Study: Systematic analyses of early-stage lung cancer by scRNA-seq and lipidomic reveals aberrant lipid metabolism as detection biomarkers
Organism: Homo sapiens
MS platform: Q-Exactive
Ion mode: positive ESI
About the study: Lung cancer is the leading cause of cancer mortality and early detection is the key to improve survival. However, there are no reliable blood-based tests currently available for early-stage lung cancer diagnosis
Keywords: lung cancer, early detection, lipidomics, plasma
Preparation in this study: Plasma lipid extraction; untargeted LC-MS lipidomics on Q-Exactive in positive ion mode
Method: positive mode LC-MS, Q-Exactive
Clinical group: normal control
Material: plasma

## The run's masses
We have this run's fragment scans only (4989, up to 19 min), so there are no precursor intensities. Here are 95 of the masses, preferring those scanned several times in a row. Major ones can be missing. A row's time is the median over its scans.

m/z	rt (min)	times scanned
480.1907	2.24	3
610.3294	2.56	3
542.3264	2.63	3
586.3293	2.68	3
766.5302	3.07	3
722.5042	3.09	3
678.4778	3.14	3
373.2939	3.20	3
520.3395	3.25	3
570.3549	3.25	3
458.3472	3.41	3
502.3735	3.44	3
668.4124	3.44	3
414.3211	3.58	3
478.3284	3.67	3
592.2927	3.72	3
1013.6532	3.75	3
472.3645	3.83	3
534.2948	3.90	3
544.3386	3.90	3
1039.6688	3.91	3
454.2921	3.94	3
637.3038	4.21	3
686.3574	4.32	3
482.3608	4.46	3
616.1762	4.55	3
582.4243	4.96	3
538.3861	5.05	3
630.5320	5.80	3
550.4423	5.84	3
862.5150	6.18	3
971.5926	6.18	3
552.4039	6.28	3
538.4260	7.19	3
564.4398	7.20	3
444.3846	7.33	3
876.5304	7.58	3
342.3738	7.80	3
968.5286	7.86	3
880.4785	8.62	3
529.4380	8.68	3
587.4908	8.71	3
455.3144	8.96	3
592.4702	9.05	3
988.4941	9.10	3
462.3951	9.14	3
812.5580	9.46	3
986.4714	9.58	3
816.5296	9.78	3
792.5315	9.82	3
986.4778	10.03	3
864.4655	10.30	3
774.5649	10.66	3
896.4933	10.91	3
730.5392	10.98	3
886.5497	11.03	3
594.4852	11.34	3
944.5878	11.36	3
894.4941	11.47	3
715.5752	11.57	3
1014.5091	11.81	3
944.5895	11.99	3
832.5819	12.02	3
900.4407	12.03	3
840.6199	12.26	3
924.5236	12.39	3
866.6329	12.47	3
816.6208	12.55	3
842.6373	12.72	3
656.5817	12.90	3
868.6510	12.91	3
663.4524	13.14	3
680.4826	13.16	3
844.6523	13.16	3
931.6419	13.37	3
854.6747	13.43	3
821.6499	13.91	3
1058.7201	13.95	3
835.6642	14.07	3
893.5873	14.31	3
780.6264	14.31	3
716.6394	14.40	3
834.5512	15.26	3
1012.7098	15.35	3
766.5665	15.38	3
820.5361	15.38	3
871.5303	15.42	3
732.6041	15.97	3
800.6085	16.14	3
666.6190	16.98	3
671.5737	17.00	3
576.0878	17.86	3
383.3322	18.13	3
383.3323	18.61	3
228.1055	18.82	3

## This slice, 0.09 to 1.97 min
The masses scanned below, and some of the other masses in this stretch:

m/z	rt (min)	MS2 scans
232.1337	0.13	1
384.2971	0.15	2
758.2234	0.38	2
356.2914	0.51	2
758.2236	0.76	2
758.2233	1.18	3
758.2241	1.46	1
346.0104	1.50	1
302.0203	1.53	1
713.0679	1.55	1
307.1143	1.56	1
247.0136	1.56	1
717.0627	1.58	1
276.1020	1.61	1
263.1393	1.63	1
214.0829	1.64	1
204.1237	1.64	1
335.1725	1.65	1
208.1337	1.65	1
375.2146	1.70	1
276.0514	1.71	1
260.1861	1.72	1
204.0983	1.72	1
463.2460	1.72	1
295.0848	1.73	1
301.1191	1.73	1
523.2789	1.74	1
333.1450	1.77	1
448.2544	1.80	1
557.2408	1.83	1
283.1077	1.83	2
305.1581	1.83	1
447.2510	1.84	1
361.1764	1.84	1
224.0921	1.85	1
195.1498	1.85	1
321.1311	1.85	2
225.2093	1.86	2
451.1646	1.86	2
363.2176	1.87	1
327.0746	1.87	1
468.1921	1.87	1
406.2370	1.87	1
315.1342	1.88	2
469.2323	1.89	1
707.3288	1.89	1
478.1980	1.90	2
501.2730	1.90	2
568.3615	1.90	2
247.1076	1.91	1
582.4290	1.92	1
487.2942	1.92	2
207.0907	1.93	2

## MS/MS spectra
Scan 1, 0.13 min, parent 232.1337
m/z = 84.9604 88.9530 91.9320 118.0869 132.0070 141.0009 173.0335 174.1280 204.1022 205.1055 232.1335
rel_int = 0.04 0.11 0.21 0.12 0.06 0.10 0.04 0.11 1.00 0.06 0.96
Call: Precursor loses C2H4 to 204.1022. Candidate ion formulas, none certain: C14H18NO2+ 0.62. The first would be C14H17NO2 as [M+H]+. Assuming C14H18NO2+: peaks explained: 204.1022 C12H14NO2+, 174.1280 C12H16N+, 118.0869 C5H12NO2+.

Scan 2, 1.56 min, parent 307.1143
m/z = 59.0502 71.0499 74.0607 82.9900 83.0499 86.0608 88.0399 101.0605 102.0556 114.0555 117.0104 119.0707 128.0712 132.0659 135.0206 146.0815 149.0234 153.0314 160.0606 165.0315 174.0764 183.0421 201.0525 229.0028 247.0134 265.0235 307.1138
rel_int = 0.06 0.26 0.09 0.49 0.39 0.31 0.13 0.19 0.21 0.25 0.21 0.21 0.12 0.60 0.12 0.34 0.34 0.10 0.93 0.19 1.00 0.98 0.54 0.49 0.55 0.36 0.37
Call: Ion C11H19N2O8+, likely [M+H]+ of C11H18N2O8; structure open. Likely class: Carboxylic acids and derivatives.
Ranked candidates for C11H18N2O8 [M+H]+:
- 35% CC(C(=O)O)N(CCN(CC(=O)O)CC(=O)O)CC(=O)O
- 9% CC(CN(CC(=O)O)CC(=O)O)N(CC(=O)O)CC(=O)O
- 5% O=C(O)CN(CCCN(CC(=O)O)CC(=O)O)CC(=O)O
- 51% none of these
Peaks:
- 307.1138 C11H19N2O8+ (precursor)
- 201.0525 C7H9N2O5+
- 174.0764 C7H12NO4+
- 165.0315 C7H5N2O3+
- 160.0606 C6H10NO4+
- 153.0314 C6H5N2O3+
- 149.0234 C8H5O3+
- 146.0815 C6H12NO3+
- 132.0659 C5H10NO3+
- 128.0712 C6H10NO2+
- 119.0707 C5H11O3+
- 114.0555 C5H8NO2+
- 102.0556 C4H8NO2+
- 101.0605 C5H9O2+
- 88.0399 C3H6NO2+
- 86.0608 C4H8NO+
- 83.0499 C5H7O+
- 74.0607 C3H8NO+
- 71.0499 C4H7O+
- 59.0502 C3H7O+

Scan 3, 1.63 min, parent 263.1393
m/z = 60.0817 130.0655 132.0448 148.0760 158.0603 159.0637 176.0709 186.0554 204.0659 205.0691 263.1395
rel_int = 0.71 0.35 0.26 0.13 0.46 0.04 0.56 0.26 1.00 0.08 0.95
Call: Composition C14H19N2O3+; not identified further.
Peaks:
- 263.1395 C14H19N2O3+ (precursor)
- 204.0659 C11H10NO3+ (loss of C3H9N)
- 186.0554 C11H8NO2+
- 176.0709 C10H10NO2+ (loss of C4H9NO)
- 158.0603 C10H8NO+
- 148.0760 C9H10NO+
- 132.0448 C8H6NO+
- 130.0655 C9H8N+
- 60.0817 C3H10N+

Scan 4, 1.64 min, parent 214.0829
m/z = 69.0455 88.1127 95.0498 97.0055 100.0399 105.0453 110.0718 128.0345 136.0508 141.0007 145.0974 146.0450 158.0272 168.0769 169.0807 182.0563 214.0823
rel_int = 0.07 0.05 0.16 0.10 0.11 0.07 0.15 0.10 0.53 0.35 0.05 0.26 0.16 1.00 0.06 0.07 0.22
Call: Ion C8H12N3O4+, likely [M+H]+ of C8H11N3O4; structure open. Likely class: Carboxylic acids and derivatives.
Ranked candidates for C8H11N3O4 [M+H]+:
- 23% 3-(1H-imidazol-5-yl)-2-(methoxycarbonylamino)propanoic acid, COC(=O)NC(Cc1cnc[nH]1)C(=O)O
- 5% 2-(methoxycarbonylamino)-3-pyrazol-1-ylpropanoic acid, COC(=O)NC(Cn1cccn1)C(=O)O
- 72% none of these
Peaks:
- 214.0823 C8H12N3O4+ (precursor)
- 182.0563 C7H8N3O3+ (loss of CH4O)
- 168.0769 C7H10N3O2+ (loss of CH2O2)
- 146.0450 C5H8NO4+ (loss of C3H4N2)
- 136.0508 C6H6N3O+ (loss of C2H6O3)
- 128.0345 C5H6NO3+ (loss of C3H6N2O)
- 110.0718 C5H8N3+
- 105.0453 C6H5N2+
- 100.0399 C4H6NO2+
- 95.0498 C6H7O+
- 69.0455 C3H5N2+

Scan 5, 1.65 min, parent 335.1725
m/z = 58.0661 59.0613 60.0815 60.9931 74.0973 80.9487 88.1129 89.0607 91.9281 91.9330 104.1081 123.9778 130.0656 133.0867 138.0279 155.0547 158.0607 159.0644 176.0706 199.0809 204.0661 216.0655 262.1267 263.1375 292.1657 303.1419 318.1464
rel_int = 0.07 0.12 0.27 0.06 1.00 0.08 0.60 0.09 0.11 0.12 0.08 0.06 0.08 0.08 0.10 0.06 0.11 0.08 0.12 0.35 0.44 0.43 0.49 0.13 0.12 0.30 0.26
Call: Precursor loses NH3 to 318.1464. Small ions: 130.0656 C9H8N+, 104.1081 C5H14NO+, 89.0607 C4H9O2+, 88.1129 C5H14N+, 74.0973 C4H12N+, 60.0815 C3H10N+, 59.0613 C2H7N2+, 58.0661 C3H8N+.

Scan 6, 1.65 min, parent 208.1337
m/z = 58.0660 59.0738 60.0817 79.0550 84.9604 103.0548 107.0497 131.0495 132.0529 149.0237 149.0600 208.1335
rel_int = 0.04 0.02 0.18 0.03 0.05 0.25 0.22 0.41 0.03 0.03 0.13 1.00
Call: Composition C12H18NO2+; not identified further.
Peaks:
- 208.1335 C12H18NO2+ (precursor)
- 149.0600 C9H9O2+ (loss of C3H9N)
- 131.0495 C9H7O+
- 107.0497 C7H7O+
- 103.0548 C8H7+
- 79.0550 C6H7+
- 60.0817 C3H10N+
- 58.0660 C3H8N+

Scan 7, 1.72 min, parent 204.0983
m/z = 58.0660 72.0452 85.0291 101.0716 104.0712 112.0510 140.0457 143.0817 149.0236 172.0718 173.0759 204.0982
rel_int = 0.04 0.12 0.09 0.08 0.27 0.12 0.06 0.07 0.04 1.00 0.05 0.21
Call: Composition C7H14N3O4+; not identified further. Likely class: Carboxylic acids and derivatives.
Peaks:
- 204.0982 C7H14N3O4+ (precursor)
- 172.0718 C6H10N3O3+ (loss of CH4O)
- 143.0817 C6H11N2O2+ (loss of CH3NO2)
- 140.0457 C5H6N3O2+
- 112.0510 C4H6N3O+ (loss of C3H8O3)
- 104.0712 C4H10NO2+
- 101.0716 C4H9N2O+
- 85.0291 C4H5O2+
- 72.0452 C3H6NO+
- 58.0660 C3H8N+

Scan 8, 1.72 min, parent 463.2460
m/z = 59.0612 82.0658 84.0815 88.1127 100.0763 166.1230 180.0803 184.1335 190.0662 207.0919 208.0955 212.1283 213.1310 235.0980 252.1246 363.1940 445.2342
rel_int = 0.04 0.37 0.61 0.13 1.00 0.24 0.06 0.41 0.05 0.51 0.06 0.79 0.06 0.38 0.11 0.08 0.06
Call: Ion C25H31N6O3+, likely [M+H]+ of C25H30N6O3; structure open. This scan alone may not settle the call.
Peaks:
- 445.2342 C25H29N6O2+ (loss of H2O)
- 363.1940 C20H23N6O+
- 252.1246 C14H14N5+
- 235.0980 C14H11N4+
- 212.1283 C11H18NO3+
- 207.0919 C14H11N2+
- 190.0662 C14H8N+
- 184.1335 C10H18NO2+
- 180.0803 C13H10N+
- 166.1230 C10H16NO+
- 100.0763 C5H10NO+
- 88.1127 C5H14N+
- 84.0815 C5H10N+
- 82.0658 C5H8N+
- 59.0612 C2H7N2+

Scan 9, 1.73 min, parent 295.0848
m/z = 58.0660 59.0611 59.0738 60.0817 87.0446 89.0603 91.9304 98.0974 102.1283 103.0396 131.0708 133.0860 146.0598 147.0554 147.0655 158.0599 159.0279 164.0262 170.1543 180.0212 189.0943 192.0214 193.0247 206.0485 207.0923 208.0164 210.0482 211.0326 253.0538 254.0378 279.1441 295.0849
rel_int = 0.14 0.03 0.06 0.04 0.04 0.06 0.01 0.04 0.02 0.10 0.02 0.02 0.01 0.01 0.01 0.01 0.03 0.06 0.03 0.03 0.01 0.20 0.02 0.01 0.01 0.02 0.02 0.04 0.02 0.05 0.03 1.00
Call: Small ions: 103.0396 C4H7O3+, 98.0974 C6H12N+, 89.0603 C4H9O2+, 87.0446 C4H7O2+, 60.0817 C3H10N+, 59.0611 C2H7N2+, 58.0660 C3H8N+. Often a marker: 89.0603 (polyethylene glycol unit); isomers are possible.

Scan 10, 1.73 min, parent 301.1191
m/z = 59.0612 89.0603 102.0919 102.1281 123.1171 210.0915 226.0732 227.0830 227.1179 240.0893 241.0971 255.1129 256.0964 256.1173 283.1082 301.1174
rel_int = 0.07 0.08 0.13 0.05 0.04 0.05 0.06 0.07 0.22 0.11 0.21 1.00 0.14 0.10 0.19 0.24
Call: Composition C16H17N2O4+; not identified further.
Peaks:
- 301.1174 C16H17N2O4+ (precursor)
- 283.1082 C16H15N2O3+ (loss of H2O)
- 256.0964 C15H14NO3+ (loss of CH3NO)
- 255.1129 C15H15N2O2+ (loss of CH2O2)
- 241.0971 C14H13N2O2+ (loss of C2H4O2)
- 227.1179 C14H15N2O+ (loss of C2H2O3)
- 227.0830 C13H11N2O2+ (loss of C3H6O2)
- 210.0915 C14H12NO+ (loss of C2H5NO3)
- 59.0612 C2H7N2+

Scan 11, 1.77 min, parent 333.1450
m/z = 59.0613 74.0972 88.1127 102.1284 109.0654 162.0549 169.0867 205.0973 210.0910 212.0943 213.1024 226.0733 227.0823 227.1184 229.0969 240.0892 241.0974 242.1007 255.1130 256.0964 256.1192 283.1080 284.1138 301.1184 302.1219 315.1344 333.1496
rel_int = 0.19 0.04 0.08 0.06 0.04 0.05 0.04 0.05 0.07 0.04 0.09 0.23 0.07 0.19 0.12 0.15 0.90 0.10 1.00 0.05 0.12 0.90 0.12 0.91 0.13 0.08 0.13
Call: Ion C17H21N2O5+, likely [M+H]+ of C17H20N2O5; structure open.
Peaks:
- 333.1496 C17H21N2O5+ (precursor)
- 315.1344 C17H19N2O4+ (loss of H2O)
- 301.1184 C16H17N2O4+ (loss of CH4O)
- 283.1080 C16H15N2O3+
- 256.0964 C15H14NO3+ (loss of C2H7NO2)
- 255.1130 C15H15N2O2+ (loss of C2H6O3)
- 241.0974 C14H13N2O2+ (loss of C3H8O3)
- 240.0892 C11H14NO5+ (loss of C6H7N)
- 229.0969 C13H13N2O2+
- 227.1184 C14H15N2O+
- 227.0823 C13H11N2O2+
- 226.0733 C10H12NO5+
- 213.1024 C13H13N2O+
- 212.0943 C10H14NO4+
- 210.0910 C14H12NO+
- 205.0973 C11H13N2O2+
- 169.0867 C9H13O3+
- 162.0549 C9H8NO2+
- 109.0654 C7H9O+
- 88.1127 C5H14N+
- 74.0972 C4H12N+
- 59.0613 C2H7N2+

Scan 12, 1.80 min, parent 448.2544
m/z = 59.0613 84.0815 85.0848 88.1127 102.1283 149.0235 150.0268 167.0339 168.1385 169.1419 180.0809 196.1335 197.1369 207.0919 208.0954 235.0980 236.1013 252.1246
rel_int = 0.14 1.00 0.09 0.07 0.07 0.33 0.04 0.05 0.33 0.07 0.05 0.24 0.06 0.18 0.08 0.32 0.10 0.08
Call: Tentatively CCCCC(=O)NC1(C(=O)NCc2ccc(-c3ccccc3-c3nn[nH]n3)cc2)CCCC1 (C25H30N6O2, [M+H]+). The selected precursor is its M+1 isotope peak.

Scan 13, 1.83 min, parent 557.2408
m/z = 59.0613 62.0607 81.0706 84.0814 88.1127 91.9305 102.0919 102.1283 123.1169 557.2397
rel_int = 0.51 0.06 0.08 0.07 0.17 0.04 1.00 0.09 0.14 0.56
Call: Small ions: 102.1283 C6H16N+, 88.1127 C5H14N+, 84.0814 C5H10N+, 81.0706 C6H9+, 62.0607 C2H8NO+, 59.0613 C2H7N2+.

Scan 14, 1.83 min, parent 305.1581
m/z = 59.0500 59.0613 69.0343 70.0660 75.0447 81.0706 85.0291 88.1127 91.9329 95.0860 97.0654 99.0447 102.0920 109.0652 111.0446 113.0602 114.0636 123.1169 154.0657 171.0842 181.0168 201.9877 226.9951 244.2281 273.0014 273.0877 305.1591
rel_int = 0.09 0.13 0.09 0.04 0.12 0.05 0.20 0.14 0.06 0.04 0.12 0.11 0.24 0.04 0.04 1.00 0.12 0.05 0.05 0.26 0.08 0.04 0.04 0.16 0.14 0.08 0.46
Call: Best ion formula, uncertain: C12H26NaO7+. Another ion of the same compound would help confirm this.
Peaks:
- 305.1591 C12H26NaO7+ (precursor)
- 123.1169 C9H15+
- 113.0602 C6H9O2+
- 111.0446 C6H7O2+
- 109.0652 C7H9O+
- 99.0447 C5H7O2+
- 97.0654 C6H9O+
- 95.0860 C7H11+
- 85.0291 C4H5O2+
- 81.0706 C6H9+
- 75.0447 C3H7O2+
- 69.0343 C4H5O+
- 59.0500 C3H7O+

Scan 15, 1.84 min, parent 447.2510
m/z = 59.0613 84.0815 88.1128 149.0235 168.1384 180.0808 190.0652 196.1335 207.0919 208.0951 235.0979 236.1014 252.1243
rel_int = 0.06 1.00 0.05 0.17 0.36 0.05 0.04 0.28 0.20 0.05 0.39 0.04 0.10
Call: Likely CCCCC(=O)NC1(C(=O)NCc2ccc(-c3ccccc3-c3nn[nH]n3)cc2)CCCC1 (C25H30N6O2, [M+H]+). Likely class: Benzene and substituted derivatives.
Ranked candidates for C25H30N6O2 [M+H]+:
- 74% CCCCC(=O)NC1(C(=O)NCc2ccc(-c3ccccc3-c3nn[nH]n3)cc2)CCCC1
- 26% none of these
Peaks:
- 252.1243 C14H14N5+ from *NCc1ccc(-c2ccccc2-c2nn[nH]n2)cc1
- 235.0979 C14H11N4+ from *Cc1ccc(-c2ccccc2-c2nn[nH]n2)cc1
- 207.0919 C14H11N2+
- 196.1335 C11H18NO2+ from *C(=O)C1(NC(=O)CCCC)CCCC1
- 190.0652 C14H8N+
- 180.0808 C13H10N+
- 168.1384 C10H18NO+ from *C1(NC(=O)CCCC)CCCC1
- 88.1128 C5H14N+
- 84.0815 C5H10N+
- 59.0613 C2H7N2+

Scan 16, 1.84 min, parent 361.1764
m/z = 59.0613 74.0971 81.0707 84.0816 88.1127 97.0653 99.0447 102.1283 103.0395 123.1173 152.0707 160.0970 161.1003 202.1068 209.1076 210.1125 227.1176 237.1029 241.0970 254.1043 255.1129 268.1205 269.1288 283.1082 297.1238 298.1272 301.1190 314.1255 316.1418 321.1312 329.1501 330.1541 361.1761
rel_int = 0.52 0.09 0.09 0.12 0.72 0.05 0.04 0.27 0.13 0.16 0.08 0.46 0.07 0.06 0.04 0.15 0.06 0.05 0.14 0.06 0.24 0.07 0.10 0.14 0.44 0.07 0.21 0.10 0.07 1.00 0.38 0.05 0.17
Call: Precursor loses CH4O to 329.1501. Small ions: 123.1173 C9H15+, 103.0395 C4H7O3+, 102.1283 C6H16N+, 88.1127 C5H14N+, 84.0816 C5H10N+, 81.0707 C6H9+, 74.0971 C4H12N+, 59.0613 C2H7N2+.

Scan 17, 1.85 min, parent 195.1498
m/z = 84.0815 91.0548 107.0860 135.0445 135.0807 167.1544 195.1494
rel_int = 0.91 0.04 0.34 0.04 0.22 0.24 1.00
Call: Composition C11H19N2O+; not identified further.
Peaks:
- 195.1494 C11H19N2O+ (precursor)
- 167.1544 C10H19N2+ (loss of CO)
- 135.0807 C9H11O+ (loss of C2H8N2)
- 107.0860 C8H11+ (loss of C3H8N2O)
- 91.0548 C7H7+
- 84.0815 C5H10N+

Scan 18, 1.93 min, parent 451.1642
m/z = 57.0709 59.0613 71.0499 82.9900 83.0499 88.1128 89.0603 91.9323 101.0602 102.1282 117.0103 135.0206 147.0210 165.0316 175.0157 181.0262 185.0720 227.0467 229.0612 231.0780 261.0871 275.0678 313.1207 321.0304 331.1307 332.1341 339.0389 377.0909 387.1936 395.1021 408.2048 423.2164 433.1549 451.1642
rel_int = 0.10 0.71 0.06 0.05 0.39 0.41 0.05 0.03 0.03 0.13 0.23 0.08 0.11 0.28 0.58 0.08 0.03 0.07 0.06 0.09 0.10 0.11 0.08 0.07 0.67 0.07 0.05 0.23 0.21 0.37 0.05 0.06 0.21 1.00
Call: Precursor loses H2O to 433.1549, C4H8 to 395.1021. Small ions: 102.1282 C6H16N+, 89.0603 C4H9O2+, 88.1128 C5H14N+, 59.0613 C2H7N2+, 57.0709 C4H9+. Candidate ion formulas, none certain: C21H28N2O7P+ 0.26.

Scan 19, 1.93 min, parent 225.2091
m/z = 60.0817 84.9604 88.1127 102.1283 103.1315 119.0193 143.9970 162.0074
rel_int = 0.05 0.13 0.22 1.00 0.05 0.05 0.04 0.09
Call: Small ions: 102.1283 C6H16N+, 88.1127 C5H14N+.

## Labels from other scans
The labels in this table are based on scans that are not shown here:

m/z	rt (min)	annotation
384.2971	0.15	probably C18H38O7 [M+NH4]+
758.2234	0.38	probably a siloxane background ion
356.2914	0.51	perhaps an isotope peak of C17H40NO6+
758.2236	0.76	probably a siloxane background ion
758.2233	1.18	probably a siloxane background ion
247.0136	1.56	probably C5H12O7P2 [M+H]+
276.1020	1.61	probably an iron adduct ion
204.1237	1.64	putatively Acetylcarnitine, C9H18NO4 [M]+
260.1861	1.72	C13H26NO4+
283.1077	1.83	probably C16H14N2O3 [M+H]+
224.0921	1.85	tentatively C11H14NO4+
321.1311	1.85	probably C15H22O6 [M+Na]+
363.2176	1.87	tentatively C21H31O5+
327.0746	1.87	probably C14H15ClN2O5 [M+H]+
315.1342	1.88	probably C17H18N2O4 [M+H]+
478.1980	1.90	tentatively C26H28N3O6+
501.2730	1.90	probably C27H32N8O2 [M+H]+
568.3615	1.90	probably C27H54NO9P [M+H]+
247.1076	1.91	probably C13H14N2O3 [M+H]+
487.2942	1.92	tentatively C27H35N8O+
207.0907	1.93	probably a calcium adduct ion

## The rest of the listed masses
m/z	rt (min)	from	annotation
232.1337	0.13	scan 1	not assigned
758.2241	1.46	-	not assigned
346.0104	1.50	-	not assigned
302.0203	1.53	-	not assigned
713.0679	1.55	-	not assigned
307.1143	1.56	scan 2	probably C11H18N2O8 [M+H]+
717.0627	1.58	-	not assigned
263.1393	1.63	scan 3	C14H19N2O3+
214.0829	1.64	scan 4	probably C8H11N3O4 [M+H]+
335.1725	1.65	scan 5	not assigned
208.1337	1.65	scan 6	C12H18NO2+
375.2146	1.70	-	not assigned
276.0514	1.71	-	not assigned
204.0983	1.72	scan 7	C7H14N3O4+
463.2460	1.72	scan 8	probably C25H30N6O3 [M+H]+
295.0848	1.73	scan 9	not assigned
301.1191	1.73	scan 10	C16H17N2O4+
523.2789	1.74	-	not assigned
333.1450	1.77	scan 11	probably C17H20N2O5 [M+H]+
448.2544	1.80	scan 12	perhaps an isotope peak of C25H31N6O2+
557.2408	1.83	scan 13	not assigned
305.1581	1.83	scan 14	tentatively C12H26NaO7+
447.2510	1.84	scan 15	likely CCCCC(=O)NC1(C(=O)NCc2ccc(-c3ccccc3-c3nn[nH]n3)cc2)CCCC1, C25H30N6O2 [M+H]+
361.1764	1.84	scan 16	not assigned
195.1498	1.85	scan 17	C11H19N2O+
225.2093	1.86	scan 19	not assigned
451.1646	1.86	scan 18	not assigned
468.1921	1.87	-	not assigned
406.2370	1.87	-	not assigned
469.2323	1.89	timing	probably [M+Na]+ of the molecule that gives 447.2510 (C25H30N6O2)
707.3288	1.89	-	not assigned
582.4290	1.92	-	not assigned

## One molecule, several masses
- At 1.84 min, 2 masses probably come from one molecule, likely CCCCC(=O)NC1(C(=O)NCc2ccc(-c3ccccc3-c3nn[nH]n3)cc2)CCCC1 (C25H30N6O2): 447.2510 [M+H]+ and 469.2323 [M+Na]+.